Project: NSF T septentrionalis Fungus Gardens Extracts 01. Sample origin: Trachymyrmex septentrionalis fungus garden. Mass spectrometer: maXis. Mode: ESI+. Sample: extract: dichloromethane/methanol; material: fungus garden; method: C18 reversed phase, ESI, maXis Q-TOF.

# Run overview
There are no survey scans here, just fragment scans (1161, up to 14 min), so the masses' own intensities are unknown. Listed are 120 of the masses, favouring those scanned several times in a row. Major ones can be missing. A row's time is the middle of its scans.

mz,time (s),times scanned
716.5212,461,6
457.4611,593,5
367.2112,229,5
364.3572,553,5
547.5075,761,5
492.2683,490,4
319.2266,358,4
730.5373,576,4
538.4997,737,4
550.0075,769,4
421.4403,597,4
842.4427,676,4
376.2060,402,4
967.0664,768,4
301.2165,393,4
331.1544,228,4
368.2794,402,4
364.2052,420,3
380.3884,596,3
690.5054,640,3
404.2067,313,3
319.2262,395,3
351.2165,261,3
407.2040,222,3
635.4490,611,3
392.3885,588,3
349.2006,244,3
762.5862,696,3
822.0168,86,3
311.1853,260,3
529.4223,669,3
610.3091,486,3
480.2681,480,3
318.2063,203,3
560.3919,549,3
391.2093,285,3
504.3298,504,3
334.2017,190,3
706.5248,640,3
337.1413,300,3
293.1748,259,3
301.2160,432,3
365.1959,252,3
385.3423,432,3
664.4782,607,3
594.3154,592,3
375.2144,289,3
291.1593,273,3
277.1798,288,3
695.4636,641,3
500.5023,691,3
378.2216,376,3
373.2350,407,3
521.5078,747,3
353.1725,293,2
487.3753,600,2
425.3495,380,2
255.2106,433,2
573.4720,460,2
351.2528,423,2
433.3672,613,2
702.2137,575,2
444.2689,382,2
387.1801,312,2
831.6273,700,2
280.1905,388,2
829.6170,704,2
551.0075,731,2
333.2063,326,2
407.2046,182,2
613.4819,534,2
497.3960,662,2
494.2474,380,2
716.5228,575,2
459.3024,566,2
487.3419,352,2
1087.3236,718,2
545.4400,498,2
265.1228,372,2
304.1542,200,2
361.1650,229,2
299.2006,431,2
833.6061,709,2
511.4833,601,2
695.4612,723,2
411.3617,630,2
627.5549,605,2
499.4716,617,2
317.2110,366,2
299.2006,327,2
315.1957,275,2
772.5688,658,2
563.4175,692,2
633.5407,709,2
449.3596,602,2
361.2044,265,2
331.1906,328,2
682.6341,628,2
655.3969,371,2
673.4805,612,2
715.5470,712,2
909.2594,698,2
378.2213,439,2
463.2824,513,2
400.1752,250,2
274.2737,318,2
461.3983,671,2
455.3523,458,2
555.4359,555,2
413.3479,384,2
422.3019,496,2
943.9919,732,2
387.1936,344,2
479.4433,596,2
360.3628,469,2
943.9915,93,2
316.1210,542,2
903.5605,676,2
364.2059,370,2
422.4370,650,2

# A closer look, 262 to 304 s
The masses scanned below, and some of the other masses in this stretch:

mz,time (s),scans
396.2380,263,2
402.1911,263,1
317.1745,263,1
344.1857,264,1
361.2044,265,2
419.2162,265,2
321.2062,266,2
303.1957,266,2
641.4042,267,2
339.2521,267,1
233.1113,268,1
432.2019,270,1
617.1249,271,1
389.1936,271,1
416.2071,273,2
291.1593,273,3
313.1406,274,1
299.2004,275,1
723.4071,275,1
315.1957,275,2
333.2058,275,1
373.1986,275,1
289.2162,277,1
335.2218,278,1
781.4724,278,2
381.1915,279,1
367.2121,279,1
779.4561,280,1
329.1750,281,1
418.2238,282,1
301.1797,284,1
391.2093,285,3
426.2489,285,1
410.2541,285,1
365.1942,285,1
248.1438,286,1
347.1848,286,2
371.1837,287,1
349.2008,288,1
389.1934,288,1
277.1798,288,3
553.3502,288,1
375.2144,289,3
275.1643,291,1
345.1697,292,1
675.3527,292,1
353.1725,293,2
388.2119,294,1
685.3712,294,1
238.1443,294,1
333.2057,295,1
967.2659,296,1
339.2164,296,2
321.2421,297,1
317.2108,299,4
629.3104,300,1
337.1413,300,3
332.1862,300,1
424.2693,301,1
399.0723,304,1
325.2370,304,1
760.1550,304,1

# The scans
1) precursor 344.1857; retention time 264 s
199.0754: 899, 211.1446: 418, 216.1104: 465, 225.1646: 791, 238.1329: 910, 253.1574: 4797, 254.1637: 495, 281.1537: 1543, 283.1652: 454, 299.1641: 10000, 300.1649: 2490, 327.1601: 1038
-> Ion formula C20H26NO4+; adduct and structure open. (p = 0.98).
Fragment ions: 327.1601: C20H23O4+ (NH3 lost); 299.1641: C19H23O3+ (CH3NO lost); 281.1537: C19H21O2+ (CH5NO2 lost); 253.1574: C18H21O+ (C2H5NO3 lost); 225.1646: C17H21+; 199.0754: C13H11O2+

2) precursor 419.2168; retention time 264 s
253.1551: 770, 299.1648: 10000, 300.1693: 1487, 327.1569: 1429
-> Ion formula probably C22H31N2O6+. (p = 0.78).
Fragment ions: 299.1648: C19H23O3+; 253.1551: C13H21N2O3+

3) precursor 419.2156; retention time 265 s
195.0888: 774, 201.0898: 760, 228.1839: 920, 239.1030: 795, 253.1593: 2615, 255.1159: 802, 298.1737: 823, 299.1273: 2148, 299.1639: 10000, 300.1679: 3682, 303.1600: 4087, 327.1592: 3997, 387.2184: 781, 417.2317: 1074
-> Ion formula probably C22H31N2O6+. This scan alone may not settle the call. (p = 0.77).
Fragment ions: 327.1592: C20H23O4+ (C2H8N2O2 lost); 303.1600: C18H23O4+; 299.1639: C19H23O3+; 299.1273: C18H19O4+; 255.1159: C20H15+; 253.1593: C18H21O+; 239.1030: C11H15N2O4+

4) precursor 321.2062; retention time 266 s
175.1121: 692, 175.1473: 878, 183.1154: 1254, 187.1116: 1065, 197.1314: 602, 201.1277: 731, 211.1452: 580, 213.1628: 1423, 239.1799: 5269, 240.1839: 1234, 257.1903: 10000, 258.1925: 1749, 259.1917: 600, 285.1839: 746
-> Likely formula C19H28O4 ([M+H]+, ion C19H29O4+). (p = 0.94).
Fragment ions: 285.1839: C19H25O2+ (2 H2O lost); 257.1903: C18H25O+ (CH2O2 + H2O lost); 239.1799: C18H23+; 213.1628: C16H21+; 201.1277: C14H17O+; 187.1116: C13H15O+; 175.1473: C13H19+; 175.1121: C12H15O+

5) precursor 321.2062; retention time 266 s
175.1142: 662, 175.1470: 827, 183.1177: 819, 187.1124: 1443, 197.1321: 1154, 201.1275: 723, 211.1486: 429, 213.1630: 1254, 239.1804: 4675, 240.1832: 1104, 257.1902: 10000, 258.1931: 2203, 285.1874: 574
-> Likely formula C19H28O4 ([M+H]+, ion C19H29O4+). (p = 0.95).
Fragment ions: 257.1902: C18H25O+ (CH2O2 + H2O lost); 239.1804: C18H23+; 213.1630: C16H21+; 211.1486: C16H19+; 201.1275: C14H17O+; 187.1124: C13H15O+; 175.1470: C13H19+

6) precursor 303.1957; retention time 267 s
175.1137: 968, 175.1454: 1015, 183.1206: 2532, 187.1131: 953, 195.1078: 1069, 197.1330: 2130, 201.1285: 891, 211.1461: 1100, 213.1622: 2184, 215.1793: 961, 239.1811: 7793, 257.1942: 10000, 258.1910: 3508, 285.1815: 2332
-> Comes out with scan 4, and the two masses fit one molecule, C19H28O4, as [M+H]+ there and [M+H-H2O]+ here. The ion is then C19H27O3+.

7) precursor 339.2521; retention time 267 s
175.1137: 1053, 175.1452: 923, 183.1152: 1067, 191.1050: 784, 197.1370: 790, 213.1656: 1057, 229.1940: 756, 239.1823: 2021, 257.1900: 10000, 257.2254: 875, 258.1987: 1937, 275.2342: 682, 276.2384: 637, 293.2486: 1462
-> Ion formula C20H35O4+; adduct and structure open. (p = 0.95).
Fragment ions: 293.2486: C19H33O2+ (CH2O2 lost); 258.1987: C18H26O+•; 257.2254: C19H29+; 257.1900: C18H25O+; 229.1940: C17H25+

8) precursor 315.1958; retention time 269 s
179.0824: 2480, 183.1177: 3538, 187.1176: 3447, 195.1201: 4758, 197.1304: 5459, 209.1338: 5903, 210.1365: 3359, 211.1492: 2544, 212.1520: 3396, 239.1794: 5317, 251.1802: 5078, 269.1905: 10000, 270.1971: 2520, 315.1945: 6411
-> Ion formula probably C20H27O3+.

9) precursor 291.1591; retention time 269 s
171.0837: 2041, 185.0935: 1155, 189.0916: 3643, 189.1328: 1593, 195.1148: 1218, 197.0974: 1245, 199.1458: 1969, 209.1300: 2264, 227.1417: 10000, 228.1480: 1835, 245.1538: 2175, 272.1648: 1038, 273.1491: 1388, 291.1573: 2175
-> Ion formula C17H23O4+; adduct and structure open.

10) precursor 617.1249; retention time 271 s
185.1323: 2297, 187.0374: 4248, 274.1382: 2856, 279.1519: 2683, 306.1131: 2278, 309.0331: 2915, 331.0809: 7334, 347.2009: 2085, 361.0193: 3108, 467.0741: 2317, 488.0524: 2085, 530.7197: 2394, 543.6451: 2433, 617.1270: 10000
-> Ion formula probably C30H26NaO13+. Another ion of the same compound would help confirm this.

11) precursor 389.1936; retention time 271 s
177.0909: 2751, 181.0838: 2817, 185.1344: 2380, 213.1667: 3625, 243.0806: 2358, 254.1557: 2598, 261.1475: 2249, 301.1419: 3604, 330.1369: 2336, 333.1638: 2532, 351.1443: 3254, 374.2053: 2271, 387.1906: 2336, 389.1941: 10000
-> Ion formula probably C20H30NaO6+. Some main peaks are unassigned, so the spectrum may be mixed.

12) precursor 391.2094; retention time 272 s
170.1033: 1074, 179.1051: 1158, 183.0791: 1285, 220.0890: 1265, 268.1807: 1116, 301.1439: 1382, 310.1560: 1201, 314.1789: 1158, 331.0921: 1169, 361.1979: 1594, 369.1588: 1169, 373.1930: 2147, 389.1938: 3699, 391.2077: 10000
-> Ion formula probably C20H32NaO6+.

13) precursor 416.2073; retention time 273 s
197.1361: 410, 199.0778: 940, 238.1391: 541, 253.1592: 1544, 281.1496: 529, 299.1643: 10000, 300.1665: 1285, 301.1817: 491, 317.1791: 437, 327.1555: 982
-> Ion formula probably C23H30NO6+. (p = 0.57).
Fragment ions: 299.1643: C19H23O3+; 253.1592: C18H21O+

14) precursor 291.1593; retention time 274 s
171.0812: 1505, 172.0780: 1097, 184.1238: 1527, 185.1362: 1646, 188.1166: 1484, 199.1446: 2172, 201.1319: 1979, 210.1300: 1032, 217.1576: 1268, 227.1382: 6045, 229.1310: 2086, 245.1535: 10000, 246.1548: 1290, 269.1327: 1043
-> Ion formula C17H23O4+; adduct and structure open. Some main peaks are unassigned, so the spectrum may be mixed.

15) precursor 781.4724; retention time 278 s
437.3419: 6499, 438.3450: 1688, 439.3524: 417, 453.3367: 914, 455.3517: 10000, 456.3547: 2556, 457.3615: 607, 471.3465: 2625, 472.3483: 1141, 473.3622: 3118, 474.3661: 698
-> Likely formula C42H68O13 ([M+H]+, ion C42H69O13+). (p = 0.95).
Fragment ions: 473.3622: C30H49O4+; 471.3465: C30H47O4+; 455.3517: C30H47O3+; 453.3367: C30H45O3+; 437.3419: C30H45O2+

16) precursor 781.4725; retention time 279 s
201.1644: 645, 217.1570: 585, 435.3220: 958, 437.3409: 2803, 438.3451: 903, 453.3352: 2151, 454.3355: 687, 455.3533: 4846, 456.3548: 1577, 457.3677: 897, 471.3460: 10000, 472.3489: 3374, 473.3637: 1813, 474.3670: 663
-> Likely formula C42H68O13 ([M+H]+, ion C42H69O13+). (p = 0.94).
Fragment ions: 473.3637: C30H49O4+; 471.3460: C30H47O4+; 457.3677: C30H49O3+; 455.3533: C30H47O3+; 453.3352: C30H45O3+; 437.3409: C30H45O2+; 201.1644: C15H21+

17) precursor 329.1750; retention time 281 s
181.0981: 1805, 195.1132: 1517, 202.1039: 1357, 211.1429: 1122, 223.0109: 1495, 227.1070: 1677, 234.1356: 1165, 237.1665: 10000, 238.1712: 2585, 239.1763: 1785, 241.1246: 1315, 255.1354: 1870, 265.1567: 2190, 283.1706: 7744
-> Ion formula probably C20H25O4+. Some main peaks are unassigned, so the spectrum may be mixed.

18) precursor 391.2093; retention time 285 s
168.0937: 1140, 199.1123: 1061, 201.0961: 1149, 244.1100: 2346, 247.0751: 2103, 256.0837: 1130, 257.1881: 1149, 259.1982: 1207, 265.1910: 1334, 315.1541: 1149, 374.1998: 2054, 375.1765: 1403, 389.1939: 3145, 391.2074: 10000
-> Ion formula probably C20H32NaO6+.

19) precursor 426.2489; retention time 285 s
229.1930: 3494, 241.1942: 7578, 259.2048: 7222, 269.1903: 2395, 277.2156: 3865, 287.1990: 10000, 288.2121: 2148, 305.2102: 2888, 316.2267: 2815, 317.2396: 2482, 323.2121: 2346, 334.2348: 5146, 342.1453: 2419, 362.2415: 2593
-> Ion formula probably C22H36NO7+.

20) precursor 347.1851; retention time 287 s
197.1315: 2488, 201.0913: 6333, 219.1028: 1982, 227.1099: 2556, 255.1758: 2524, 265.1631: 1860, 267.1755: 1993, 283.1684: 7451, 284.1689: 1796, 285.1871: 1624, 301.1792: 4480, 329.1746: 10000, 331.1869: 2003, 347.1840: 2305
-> Likely formula C20H26O5 ([M+H]+, ion C20H27O5+). (p = 0.75).
Fragment ions: 347.1840: precursor; 329.1746: C20H25O4+ (H2O lost); 301.1792: C19H25O3+ (CH2O2 lost); 283.1684: C19H23O2+ (CH2O2 + H2O lost); 201.0913: C13H13O2+; 197.1315: C15H17+

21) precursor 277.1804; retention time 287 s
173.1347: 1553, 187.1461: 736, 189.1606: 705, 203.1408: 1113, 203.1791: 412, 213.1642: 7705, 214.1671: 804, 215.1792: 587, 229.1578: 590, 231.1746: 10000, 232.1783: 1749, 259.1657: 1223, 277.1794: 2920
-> Likely formula C17H24O3 ([M+H]+, ion C17H25O3+). (p = 0.73).
Possible structures for C17H24O3 [M+H]+ (probability): 13-Keto-8(14)-Podocarpen-18-oic acid, CC1(C(=O)O)CCCC2(C)C3CCC(=O)C=C3CCC12, p=0.11; C=C1CCCC2(C)CC3OC(=O)C4(CC4C)C3CC12O, p=0.03; other, p=0.86
Fragment ions: 277.1794: precursor; 231.1746: C16H23O+ (CH2O2 lost); 229.1578: C16H21O+ (CH4O2 lost); 215.1792: C16H23+ (CH2O3 lost); 213.1642: C16H21+ (CH2O2 + H2O lost); 203.1791: C15H23+ (C2H2O3 lost)

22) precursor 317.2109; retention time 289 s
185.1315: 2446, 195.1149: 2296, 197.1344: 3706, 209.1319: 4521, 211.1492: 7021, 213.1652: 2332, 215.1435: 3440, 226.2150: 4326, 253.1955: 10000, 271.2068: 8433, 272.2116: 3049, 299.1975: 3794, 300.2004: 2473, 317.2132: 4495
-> Ion formula C20H29O3+; adduct and structure open.

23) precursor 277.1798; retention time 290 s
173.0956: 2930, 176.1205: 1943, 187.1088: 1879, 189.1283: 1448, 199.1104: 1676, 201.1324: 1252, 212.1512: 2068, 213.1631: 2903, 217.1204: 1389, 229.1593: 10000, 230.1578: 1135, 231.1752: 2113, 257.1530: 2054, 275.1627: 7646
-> Ion formula C17H25O3+; adduct and structure open.

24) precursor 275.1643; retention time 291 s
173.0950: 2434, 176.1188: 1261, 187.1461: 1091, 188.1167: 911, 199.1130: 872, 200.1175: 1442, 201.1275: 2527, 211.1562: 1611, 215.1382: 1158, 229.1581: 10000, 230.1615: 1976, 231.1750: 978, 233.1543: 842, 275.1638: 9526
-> Ion formula C17H23O3+; adduct and structure open. (p = 0.98).
Fragment ions: 275.1638: precursor; 233.1543: C15H21O2+ (C2H2O lost); 231.1750: C16H23O+ (CO2 lost); 229.1581: C16H21O+ (CH2O2 lost); 201.1275: C14H17O+ (C3H6O2 lost); 176.1188: C12H16O+•; 173.0950: C12H13O+

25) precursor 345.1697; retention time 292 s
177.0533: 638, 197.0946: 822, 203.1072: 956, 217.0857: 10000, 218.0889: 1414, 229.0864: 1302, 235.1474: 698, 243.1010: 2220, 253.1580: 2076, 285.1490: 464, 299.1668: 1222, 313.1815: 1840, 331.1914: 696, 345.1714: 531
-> Likely formula C20H24O5 ([M+H]+, ion C20H25O5+). (p = 0.98).
Possible structures for C20H24O5 [M+H]+ (probability): CC(C(=O)O)c1ccc2c(c1)C(=O)CC1C(C)(C(=O)O)CCCC21C (in silico), p=0.14; CC1(C(=O)O)CCCC2(C)C3=C(CCC12)C(=O)C1=C(CC3)C(=O)OC1, p=0.05; other, p=0.81
Fragment ions: 345.1714: precursor; 285.1490: C18H21O3+ (C2H4O2 lost); 253.1580: C18H21O+ (C2H4O4 lost); 243.1010: C15H15O3+; 235.1474: C18H19+; 229.0864: C14H13O3+; 217.0857: C13H13O3+; 203.1072: C13H15O2+

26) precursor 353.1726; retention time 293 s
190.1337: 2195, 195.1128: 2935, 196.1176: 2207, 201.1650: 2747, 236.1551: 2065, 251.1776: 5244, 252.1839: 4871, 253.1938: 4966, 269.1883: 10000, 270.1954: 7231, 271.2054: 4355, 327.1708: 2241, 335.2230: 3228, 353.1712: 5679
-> Ion formula probably C20H26NaO4+.

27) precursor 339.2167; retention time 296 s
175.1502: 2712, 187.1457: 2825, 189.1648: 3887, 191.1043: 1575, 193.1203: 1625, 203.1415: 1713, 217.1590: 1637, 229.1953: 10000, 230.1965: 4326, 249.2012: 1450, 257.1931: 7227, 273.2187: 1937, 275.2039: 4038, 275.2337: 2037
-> Ion formula probably C19H31O5+. Some main peaks are unassigned, so the spectrum may be mixed.

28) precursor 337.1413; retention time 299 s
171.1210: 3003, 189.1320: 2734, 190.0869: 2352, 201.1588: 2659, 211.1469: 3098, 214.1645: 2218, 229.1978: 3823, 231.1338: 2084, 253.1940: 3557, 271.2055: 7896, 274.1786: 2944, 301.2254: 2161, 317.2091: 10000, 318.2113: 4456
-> Ion formula probably C19H22NaO4+. Another ion of the same compound would help confirm this. Some main peaks are unassigned, so the spectrum may be mixed.

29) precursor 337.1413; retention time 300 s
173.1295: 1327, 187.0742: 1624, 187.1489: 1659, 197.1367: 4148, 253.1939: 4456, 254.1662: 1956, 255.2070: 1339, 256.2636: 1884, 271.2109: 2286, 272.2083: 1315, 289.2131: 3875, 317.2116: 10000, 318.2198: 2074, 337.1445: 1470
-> Ion formula probably C19H22NaO4+. Another ion of the same compound would help confirm this. Some main peaks are unassigned, so the spectrum may be mixed.

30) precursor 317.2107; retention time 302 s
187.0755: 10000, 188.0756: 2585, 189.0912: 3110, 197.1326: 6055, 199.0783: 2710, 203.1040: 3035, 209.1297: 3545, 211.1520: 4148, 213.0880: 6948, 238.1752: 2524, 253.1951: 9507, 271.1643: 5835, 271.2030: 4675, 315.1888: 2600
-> Likely formula C20H28O3 ([M+H]+, ion C20H29O3+). Some main peaks are unassigned, so the spectrum may be mixed.

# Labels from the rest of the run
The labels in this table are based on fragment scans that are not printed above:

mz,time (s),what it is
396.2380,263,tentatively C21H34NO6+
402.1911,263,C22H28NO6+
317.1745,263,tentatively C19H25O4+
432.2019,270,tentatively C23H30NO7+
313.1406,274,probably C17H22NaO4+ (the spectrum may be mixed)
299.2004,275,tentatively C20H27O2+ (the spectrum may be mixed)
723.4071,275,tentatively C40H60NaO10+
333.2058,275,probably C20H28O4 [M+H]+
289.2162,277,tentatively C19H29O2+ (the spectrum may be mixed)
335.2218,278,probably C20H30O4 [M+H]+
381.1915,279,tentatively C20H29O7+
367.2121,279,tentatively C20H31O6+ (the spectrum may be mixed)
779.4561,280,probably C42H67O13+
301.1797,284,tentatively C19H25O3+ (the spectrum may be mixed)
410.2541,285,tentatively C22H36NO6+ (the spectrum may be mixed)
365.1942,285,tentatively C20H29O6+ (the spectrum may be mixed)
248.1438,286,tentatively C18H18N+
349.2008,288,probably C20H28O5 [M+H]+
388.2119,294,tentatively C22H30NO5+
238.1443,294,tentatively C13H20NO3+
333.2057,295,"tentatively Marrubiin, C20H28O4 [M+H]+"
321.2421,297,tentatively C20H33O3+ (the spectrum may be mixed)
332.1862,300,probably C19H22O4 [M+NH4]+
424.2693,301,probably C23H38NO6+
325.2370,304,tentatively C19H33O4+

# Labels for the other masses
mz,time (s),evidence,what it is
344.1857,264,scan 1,C20H26NO4+
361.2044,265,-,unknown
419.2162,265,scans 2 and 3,tentatively C22H31N2O6+
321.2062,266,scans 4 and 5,probably C19H28O4 [M+H]+
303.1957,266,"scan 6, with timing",probably [M+H-H2O]+ of the molecule that gives 321.2062 (C19H28O4)
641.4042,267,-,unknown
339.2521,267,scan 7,C20H35O4+
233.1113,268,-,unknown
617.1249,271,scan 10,tentatively C30H26NaO13+
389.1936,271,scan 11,tentatively C20H30NaO6+ (the spectrum may be mixed)
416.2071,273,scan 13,tentatively C23H30NO6+
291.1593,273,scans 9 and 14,probably C17H23O4+
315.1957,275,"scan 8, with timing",probably [M+H-H2O]+ of the molecule that gives 333.2058 (C20H28O4)
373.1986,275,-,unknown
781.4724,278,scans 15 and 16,probably C42H68O13 [M+H]+
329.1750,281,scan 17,tentatively C20H25O4+ (the spectrum may be mixed)
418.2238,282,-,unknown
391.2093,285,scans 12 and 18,tentatively C20H32NaO6+
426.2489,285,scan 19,tentatively C22H36NO7+
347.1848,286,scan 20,probably C20H26O5 [M+H]+
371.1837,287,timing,probably [M+Na]+ of the molecule that gives 349.2008 (C20H28O5)
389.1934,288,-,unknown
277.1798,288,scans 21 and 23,probably C17H24O3 [M+H]+
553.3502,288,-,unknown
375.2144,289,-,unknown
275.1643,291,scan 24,C17H23O3+
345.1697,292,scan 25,probably C20H24O5 [M+H]+
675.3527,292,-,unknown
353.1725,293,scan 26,tentatively C20H26NaO4+
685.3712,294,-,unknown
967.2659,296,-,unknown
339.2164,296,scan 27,tentatively C19H31O5+ (the spectrum may be mixed)
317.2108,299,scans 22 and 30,probably C20H28O3 [M+H]+ (the spectrum may be mixed)
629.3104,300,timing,probably [2M+H]+ of the molecule that gives 332.1862 (C19H22O4)
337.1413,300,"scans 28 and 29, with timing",probably [M+Na]+ of the molecule that gives 332.1862 (C19H22O4)
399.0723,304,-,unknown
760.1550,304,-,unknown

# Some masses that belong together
- At 266 s, 2 masses probably come from one molecule, C19H28O4: 321.2062 [M+H]+ and 303.1957 [M+H-H2O]+.
- At 275 s, 2 masses probably come from one molecule, C20H28O4: 333.2058 [M+H]+ and 315.1957 [M+H-H2O]+.
- At 288 s, 2 masses probably come from one molecule, C20H28O5: 349.2008 [M+H]+ and 371.1837 [M+Na]+.
- At 300 s, 3 masses probably come from one molecule, C19H22O4: 332.1862 [M+NH4]+, 337.1413 [M+Na]+ and 629.3104 [2M+H]+.